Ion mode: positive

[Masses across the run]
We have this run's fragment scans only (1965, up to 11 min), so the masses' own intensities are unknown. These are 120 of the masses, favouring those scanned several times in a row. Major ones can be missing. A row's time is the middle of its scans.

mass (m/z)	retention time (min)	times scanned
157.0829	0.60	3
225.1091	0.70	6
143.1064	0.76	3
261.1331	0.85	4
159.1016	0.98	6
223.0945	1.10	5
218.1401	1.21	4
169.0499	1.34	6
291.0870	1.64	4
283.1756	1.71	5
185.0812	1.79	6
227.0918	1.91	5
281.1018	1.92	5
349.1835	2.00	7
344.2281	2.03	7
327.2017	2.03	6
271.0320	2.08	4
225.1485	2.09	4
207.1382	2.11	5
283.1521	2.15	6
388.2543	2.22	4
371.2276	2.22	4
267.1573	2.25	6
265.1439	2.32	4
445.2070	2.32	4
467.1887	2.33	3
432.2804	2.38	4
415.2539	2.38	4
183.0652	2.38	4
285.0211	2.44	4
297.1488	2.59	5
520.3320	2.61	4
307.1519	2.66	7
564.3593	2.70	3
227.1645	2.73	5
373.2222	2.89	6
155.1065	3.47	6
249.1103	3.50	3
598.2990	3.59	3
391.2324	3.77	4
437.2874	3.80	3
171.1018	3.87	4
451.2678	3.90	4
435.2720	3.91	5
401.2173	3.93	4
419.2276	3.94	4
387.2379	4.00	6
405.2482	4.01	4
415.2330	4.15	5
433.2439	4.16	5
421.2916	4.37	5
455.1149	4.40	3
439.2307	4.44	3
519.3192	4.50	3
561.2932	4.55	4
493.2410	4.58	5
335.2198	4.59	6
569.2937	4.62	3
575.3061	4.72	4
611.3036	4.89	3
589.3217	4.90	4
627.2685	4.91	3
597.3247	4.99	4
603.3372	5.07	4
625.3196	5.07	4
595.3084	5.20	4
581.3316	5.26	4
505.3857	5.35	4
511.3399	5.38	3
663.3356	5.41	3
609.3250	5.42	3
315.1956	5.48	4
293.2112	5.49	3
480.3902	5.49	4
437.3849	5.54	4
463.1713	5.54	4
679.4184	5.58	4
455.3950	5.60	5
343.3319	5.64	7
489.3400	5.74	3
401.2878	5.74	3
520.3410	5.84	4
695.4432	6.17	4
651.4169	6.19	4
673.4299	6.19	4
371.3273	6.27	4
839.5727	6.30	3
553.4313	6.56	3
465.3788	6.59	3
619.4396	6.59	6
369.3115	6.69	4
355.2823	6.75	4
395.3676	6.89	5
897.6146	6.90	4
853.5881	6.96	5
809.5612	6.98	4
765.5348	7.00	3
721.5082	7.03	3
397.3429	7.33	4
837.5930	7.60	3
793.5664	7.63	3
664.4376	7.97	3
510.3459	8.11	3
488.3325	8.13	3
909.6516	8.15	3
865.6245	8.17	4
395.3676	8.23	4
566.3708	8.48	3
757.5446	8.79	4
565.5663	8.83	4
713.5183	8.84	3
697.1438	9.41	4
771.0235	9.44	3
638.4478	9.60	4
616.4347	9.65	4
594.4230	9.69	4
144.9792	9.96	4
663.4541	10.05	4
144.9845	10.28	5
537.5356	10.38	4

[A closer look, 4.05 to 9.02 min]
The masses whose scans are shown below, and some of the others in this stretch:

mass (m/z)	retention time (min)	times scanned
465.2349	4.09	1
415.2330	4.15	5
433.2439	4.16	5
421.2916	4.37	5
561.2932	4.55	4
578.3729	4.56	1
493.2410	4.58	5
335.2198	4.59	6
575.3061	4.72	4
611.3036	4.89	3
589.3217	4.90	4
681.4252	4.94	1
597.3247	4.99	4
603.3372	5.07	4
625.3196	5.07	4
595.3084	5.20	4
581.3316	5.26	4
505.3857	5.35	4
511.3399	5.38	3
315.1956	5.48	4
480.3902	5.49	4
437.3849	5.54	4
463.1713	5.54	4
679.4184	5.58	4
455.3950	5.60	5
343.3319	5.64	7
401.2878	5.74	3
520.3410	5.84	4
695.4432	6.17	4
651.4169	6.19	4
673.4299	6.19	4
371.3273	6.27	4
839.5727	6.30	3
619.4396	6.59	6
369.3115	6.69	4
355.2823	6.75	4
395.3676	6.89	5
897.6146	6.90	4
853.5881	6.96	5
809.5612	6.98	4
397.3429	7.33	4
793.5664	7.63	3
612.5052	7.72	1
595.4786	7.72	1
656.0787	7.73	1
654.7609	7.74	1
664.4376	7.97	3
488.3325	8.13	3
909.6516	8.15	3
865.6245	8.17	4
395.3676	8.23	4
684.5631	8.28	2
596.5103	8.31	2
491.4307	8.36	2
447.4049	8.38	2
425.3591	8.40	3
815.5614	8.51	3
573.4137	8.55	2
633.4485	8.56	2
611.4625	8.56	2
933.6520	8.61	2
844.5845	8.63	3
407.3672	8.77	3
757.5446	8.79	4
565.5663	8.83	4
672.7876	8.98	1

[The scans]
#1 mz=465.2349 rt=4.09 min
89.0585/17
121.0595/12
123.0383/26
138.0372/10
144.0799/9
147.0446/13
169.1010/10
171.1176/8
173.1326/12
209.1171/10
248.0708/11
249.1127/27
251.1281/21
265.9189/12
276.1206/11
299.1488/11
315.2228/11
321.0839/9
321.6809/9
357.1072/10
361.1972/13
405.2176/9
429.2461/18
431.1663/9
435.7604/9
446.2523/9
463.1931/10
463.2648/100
Small ions: 173.1326 C13H17+, 169.1010 C13H13+, 144.0799 C10H10N+.

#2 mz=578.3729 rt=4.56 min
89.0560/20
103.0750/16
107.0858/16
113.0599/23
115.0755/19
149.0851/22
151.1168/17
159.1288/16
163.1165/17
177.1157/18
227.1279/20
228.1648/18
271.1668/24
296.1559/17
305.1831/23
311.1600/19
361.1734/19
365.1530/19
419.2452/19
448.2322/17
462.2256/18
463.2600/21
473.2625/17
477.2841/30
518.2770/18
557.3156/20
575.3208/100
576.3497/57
Small ions: 115.0755 C6H11O2+, 113.0599 C6H9O2+, 107.0858 C8H11+.

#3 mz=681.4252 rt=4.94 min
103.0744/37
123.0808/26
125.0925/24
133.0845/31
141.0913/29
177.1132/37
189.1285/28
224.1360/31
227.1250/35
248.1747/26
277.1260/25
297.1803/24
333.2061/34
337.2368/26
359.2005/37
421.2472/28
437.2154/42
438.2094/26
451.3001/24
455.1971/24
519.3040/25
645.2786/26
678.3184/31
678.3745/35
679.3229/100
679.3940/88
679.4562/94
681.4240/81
Small ions: 141.0913 C8H13O2+, 123.0808 C8H11O+.

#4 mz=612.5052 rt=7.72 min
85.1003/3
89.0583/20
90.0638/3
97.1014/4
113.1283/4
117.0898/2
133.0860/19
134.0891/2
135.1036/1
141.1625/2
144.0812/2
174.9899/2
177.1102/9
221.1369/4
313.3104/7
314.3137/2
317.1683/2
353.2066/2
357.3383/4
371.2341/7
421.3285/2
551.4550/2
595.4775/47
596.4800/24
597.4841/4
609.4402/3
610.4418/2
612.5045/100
Precursor loses NH3 to 595.4775. Tentatively CCCCCCCCCCCCCCCCOCCOCCOCCOCCOCCOCCOCCOCCO or a related isomer (C32H66O9, [M+NH4]+). This scan alone may not settle the call.

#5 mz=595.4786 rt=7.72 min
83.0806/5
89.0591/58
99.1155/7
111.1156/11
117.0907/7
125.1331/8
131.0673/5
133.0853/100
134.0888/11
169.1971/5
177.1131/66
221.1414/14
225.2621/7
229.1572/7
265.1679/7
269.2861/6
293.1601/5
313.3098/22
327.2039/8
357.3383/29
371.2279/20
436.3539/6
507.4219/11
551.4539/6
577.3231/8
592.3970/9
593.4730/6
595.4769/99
Comes out with scan 4, and the two masses fit one molecule, C32H66O9, as [M+NH4]+ there and [M+H]+ here. So this ion is probably C32H67O9+.
Ranked candidates for C32H66O9 [M+H]+:
- 0.31 CCCCCCCCCCCCCCCCOCCOCCOCCOCCOCCOCCOCCOCCO
- 0.69 not listed

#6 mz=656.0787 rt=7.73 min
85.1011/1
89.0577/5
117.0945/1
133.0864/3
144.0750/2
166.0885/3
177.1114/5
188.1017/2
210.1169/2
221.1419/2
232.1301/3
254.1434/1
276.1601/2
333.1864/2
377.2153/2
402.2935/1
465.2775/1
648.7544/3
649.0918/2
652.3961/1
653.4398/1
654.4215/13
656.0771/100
Small ions: 133.0864 C6H13O3+, 85.1011 C6H13+.

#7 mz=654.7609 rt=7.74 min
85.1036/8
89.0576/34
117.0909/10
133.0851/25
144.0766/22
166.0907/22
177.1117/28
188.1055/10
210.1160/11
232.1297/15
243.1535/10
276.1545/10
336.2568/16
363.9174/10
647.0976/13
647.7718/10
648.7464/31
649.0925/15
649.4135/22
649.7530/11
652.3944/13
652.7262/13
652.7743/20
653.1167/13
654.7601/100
Small ions: 144.0766 C5H10N3O2+, 117.0909 C6H13O2+.

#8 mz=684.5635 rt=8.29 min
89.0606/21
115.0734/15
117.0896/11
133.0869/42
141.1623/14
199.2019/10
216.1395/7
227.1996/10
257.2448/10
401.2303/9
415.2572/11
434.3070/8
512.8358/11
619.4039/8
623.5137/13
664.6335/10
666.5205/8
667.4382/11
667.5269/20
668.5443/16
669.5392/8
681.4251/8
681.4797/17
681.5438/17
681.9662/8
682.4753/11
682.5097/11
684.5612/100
The ion is C36H78NO10+. This scan alone may not settle the call.

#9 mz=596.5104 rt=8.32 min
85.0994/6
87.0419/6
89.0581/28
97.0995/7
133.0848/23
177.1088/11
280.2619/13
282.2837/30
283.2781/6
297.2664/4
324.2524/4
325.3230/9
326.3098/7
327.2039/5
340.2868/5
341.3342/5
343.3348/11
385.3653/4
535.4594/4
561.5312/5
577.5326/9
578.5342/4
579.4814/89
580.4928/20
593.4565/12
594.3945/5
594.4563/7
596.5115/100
Ion formula probably C32H70NO8+. This scan alone may not settle the call.

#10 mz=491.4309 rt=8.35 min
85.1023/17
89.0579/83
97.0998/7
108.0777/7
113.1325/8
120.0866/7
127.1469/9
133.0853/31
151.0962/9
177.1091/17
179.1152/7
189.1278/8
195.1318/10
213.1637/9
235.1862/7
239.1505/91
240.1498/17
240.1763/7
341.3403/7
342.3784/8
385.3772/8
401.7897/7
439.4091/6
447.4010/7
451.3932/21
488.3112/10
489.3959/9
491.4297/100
C28H59O6+; most likely C28H58O6 as [M+H]+. No structure assigned.

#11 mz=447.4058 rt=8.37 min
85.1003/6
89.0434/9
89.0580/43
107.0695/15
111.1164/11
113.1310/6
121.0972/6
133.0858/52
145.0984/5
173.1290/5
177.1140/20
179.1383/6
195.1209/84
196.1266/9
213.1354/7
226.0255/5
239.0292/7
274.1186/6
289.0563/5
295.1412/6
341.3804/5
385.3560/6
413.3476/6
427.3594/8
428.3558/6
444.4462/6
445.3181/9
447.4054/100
C26H55O5+; most likely C26H54O5 as [M+H]+. No structure assigned.

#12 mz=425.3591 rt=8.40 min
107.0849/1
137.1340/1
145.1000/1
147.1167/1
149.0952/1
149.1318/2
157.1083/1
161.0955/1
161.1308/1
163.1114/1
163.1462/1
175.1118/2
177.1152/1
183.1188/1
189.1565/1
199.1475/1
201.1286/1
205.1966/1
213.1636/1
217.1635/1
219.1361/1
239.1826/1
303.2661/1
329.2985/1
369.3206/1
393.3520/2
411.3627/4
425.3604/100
Ion formula probably C24H50NaO4+. This ion alone may not settle the call.

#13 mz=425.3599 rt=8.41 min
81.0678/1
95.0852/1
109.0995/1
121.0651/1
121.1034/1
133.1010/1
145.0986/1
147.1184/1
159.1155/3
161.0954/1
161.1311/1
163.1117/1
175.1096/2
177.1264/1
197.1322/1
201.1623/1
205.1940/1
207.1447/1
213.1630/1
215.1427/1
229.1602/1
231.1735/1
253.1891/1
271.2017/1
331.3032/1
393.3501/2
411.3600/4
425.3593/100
The ion is C24H50NaO4+. This ion alone may not settle the call.

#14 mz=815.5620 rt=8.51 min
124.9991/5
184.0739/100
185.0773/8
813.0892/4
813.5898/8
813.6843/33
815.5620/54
Ion formula probably C42H82NNaO10P+. What was isolated is the M+1 isotope of that ion.

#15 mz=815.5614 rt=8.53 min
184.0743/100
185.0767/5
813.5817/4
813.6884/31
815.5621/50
Ion formula probably C42H82NNaO10P+. What was isolated is the M+1 isotope of that ion.

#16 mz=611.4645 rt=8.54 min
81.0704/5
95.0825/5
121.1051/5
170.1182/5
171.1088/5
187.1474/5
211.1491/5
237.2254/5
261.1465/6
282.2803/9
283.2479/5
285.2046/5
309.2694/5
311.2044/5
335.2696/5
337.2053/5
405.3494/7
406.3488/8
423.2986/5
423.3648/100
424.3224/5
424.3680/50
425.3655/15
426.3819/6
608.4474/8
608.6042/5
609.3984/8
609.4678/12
Ion formula probably C39H63O5+. This scan alone may not settle the call.

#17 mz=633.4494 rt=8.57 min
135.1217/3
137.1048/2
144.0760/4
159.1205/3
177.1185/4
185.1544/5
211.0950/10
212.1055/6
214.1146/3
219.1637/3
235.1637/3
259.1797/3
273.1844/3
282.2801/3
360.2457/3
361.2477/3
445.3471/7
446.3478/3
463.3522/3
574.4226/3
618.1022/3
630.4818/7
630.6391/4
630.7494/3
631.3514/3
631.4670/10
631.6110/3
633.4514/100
Ion formula probably C39H62NaO5+. This ion alone may not settle the call.

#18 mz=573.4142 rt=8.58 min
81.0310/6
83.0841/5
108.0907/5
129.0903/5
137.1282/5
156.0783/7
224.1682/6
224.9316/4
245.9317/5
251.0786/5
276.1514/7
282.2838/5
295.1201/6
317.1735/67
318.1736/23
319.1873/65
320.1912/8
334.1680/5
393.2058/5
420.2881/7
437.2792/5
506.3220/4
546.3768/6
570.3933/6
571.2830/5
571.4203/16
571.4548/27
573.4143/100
Ion formula probably C33H58NaO6+. This scan alone may not settle the call.

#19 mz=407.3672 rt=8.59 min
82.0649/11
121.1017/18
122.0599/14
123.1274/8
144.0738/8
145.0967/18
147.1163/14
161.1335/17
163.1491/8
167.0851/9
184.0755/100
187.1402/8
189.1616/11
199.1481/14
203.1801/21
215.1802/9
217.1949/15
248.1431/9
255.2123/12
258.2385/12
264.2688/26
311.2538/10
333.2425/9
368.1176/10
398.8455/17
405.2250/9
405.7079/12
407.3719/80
Small ions: 147.1163 C11H15+, 145.0967 C6H13N2O2+, 122.0599 C7H8NO+, 121.1017 C9H13+, 82.0649 C5H8N+.

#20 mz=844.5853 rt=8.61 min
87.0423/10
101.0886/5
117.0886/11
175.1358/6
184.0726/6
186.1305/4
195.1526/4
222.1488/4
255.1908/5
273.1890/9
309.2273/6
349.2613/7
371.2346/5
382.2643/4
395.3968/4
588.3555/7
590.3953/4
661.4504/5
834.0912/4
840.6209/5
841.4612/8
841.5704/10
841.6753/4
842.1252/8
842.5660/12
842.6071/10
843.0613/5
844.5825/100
Ion formula probably C49H83NO8P+.

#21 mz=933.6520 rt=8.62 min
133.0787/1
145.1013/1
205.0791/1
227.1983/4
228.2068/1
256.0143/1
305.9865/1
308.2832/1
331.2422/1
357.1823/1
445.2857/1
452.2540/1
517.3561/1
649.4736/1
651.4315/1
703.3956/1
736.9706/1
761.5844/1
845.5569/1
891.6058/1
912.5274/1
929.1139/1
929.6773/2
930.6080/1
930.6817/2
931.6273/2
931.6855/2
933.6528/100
Precursor loses C3H6 to 891.6058. Ion formula probably C48H94NaO15+. This ion alone may not settle the call.

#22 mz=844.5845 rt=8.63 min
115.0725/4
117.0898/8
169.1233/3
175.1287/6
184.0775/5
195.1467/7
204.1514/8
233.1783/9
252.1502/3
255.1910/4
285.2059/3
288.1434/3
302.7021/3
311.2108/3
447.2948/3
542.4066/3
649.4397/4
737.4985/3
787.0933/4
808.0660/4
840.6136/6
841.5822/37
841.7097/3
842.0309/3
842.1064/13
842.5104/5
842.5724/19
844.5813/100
Ion formula probably C49H83NO8P+.

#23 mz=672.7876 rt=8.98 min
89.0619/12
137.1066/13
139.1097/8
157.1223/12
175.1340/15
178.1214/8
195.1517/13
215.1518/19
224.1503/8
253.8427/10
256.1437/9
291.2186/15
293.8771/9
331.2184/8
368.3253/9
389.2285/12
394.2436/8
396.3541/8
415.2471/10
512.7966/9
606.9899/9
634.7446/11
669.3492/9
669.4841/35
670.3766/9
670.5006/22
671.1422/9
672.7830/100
Small ions: 157.1223 C9H17O2+, 137.1066 C8H13N2+.

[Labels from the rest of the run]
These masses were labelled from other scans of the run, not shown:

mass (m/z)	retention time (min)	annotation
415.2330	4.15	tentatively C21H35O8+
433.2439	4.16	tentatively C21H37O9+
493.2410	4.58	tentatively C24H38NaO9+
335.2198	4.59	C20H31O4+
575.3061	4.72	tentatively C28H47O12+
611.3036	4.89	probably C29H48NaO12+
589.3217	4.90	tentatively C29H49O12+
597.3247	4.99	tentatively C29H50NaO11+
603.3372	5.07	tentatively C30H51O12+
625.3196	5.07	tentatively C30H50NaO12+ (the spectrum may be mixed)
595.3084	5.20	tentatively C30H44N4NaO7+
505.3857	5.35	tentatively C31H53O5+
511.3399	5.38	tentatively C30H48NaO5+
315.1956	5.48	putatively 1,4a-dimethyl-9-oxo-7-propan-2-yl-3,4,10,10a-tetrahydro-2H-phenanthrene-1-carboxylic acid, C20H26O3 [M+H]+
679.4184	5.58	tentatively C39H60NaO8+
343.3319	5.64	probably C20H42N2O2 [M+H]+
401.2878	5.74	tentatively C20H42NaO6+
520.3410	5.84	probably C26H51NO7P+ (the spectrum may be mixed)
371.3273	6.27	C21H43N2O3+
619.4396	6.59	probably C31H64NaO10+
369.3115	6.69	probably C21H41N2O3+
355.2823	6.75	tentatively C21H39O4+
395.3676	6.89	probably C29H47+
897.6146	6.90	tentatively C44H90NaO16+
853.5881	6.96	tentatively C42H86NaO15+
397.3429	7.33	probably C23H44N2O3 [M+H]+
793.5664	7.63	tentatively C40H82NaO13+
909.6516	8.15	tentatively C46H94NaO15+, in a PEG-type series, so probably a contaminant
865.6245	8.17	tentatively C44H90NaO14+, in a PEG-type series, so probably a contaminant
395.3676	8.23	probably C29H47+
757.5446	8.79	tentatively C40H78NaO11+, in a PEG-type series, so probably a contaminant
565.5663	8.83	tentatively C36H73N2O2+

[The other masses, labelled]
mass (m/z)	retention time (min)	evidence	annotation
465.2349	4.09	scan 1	unassigned
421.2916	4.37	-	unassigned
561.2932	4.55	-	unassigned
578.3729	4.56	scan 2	unassigned
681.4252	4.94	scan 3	unassigned
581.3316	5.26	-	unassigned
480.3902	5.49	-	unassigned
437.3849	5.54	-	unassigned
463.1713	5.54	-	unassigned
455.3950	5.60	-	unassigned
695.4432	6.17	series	likely an ethoxylated polymer, in a series with steps of C2H4O
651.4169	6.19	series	likely an ethoxylated polymer, in a series with steps of C2H4O
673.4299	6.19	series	likely an ethoxylated polymer, in a series with steps of C2H4O
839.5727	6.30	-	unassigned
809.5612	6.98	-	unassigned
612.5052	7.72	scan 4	tentatively CCCCCCCCCCCCCCCCOCCOCCOCCOCCOCCOCCOCCOCCO or an isomer, C32H66O9 [M+NH4]+, usually a lab contaminant
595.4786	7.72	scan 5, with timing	probably [M+H]+ of the molecule that gives 612.5052 (tentatively CCCCCCCCCCCCCCCCOCCOCCOCCOCCOCCOCCOCCOCCO or an isomer), usually a lab contaminant
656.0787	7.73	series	likely an ethoxylated polymer, in a series with steps of C2H4O
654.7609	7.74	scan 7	unassigned
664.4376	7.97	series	likely an ethoxylated polymer, in a series with steps of C2H4O
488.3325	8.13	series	likely an ethoxylated polymer, in a series with steps of C2H4O
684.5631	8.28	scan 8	probably C36H78NO10+
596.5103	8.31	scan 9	tentatively C32H70NO8+
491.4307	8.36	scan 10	probably C28H58O6 [M+H]+
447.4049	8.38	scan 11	probably C26H54O5 [M+H]+
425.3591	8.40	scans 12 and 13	tentatively C24H50NaO4+
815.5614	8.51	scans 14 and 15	perhaps an isotope peak of C42H82NNaO10P+
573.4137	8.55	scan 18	tentatively C33H58NaO6+
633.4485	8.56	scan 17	tentatively C39H62NaO5+
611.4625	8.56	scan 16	tentatively C39H63O5+
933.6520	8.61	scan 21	tentatively C48H94NaO15+, in a PEG-type series, so probably a contaminant
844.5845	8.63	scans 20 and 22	tentatively C49H83NO8P+
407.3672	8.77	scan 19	unassigned
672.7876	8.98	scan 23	unassigned

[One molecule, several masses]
- At 7.72 min, 2 masses probably come from one molecule, tentatively CCCCCCCCCCCCCCCCOCCOCCOCCOCCOCCOCCOCCOCCO or an isomer (C32H66O9), usually a lab contaminant: 612.5052 [M+NH4]+ and 595.4786 [M+H]+.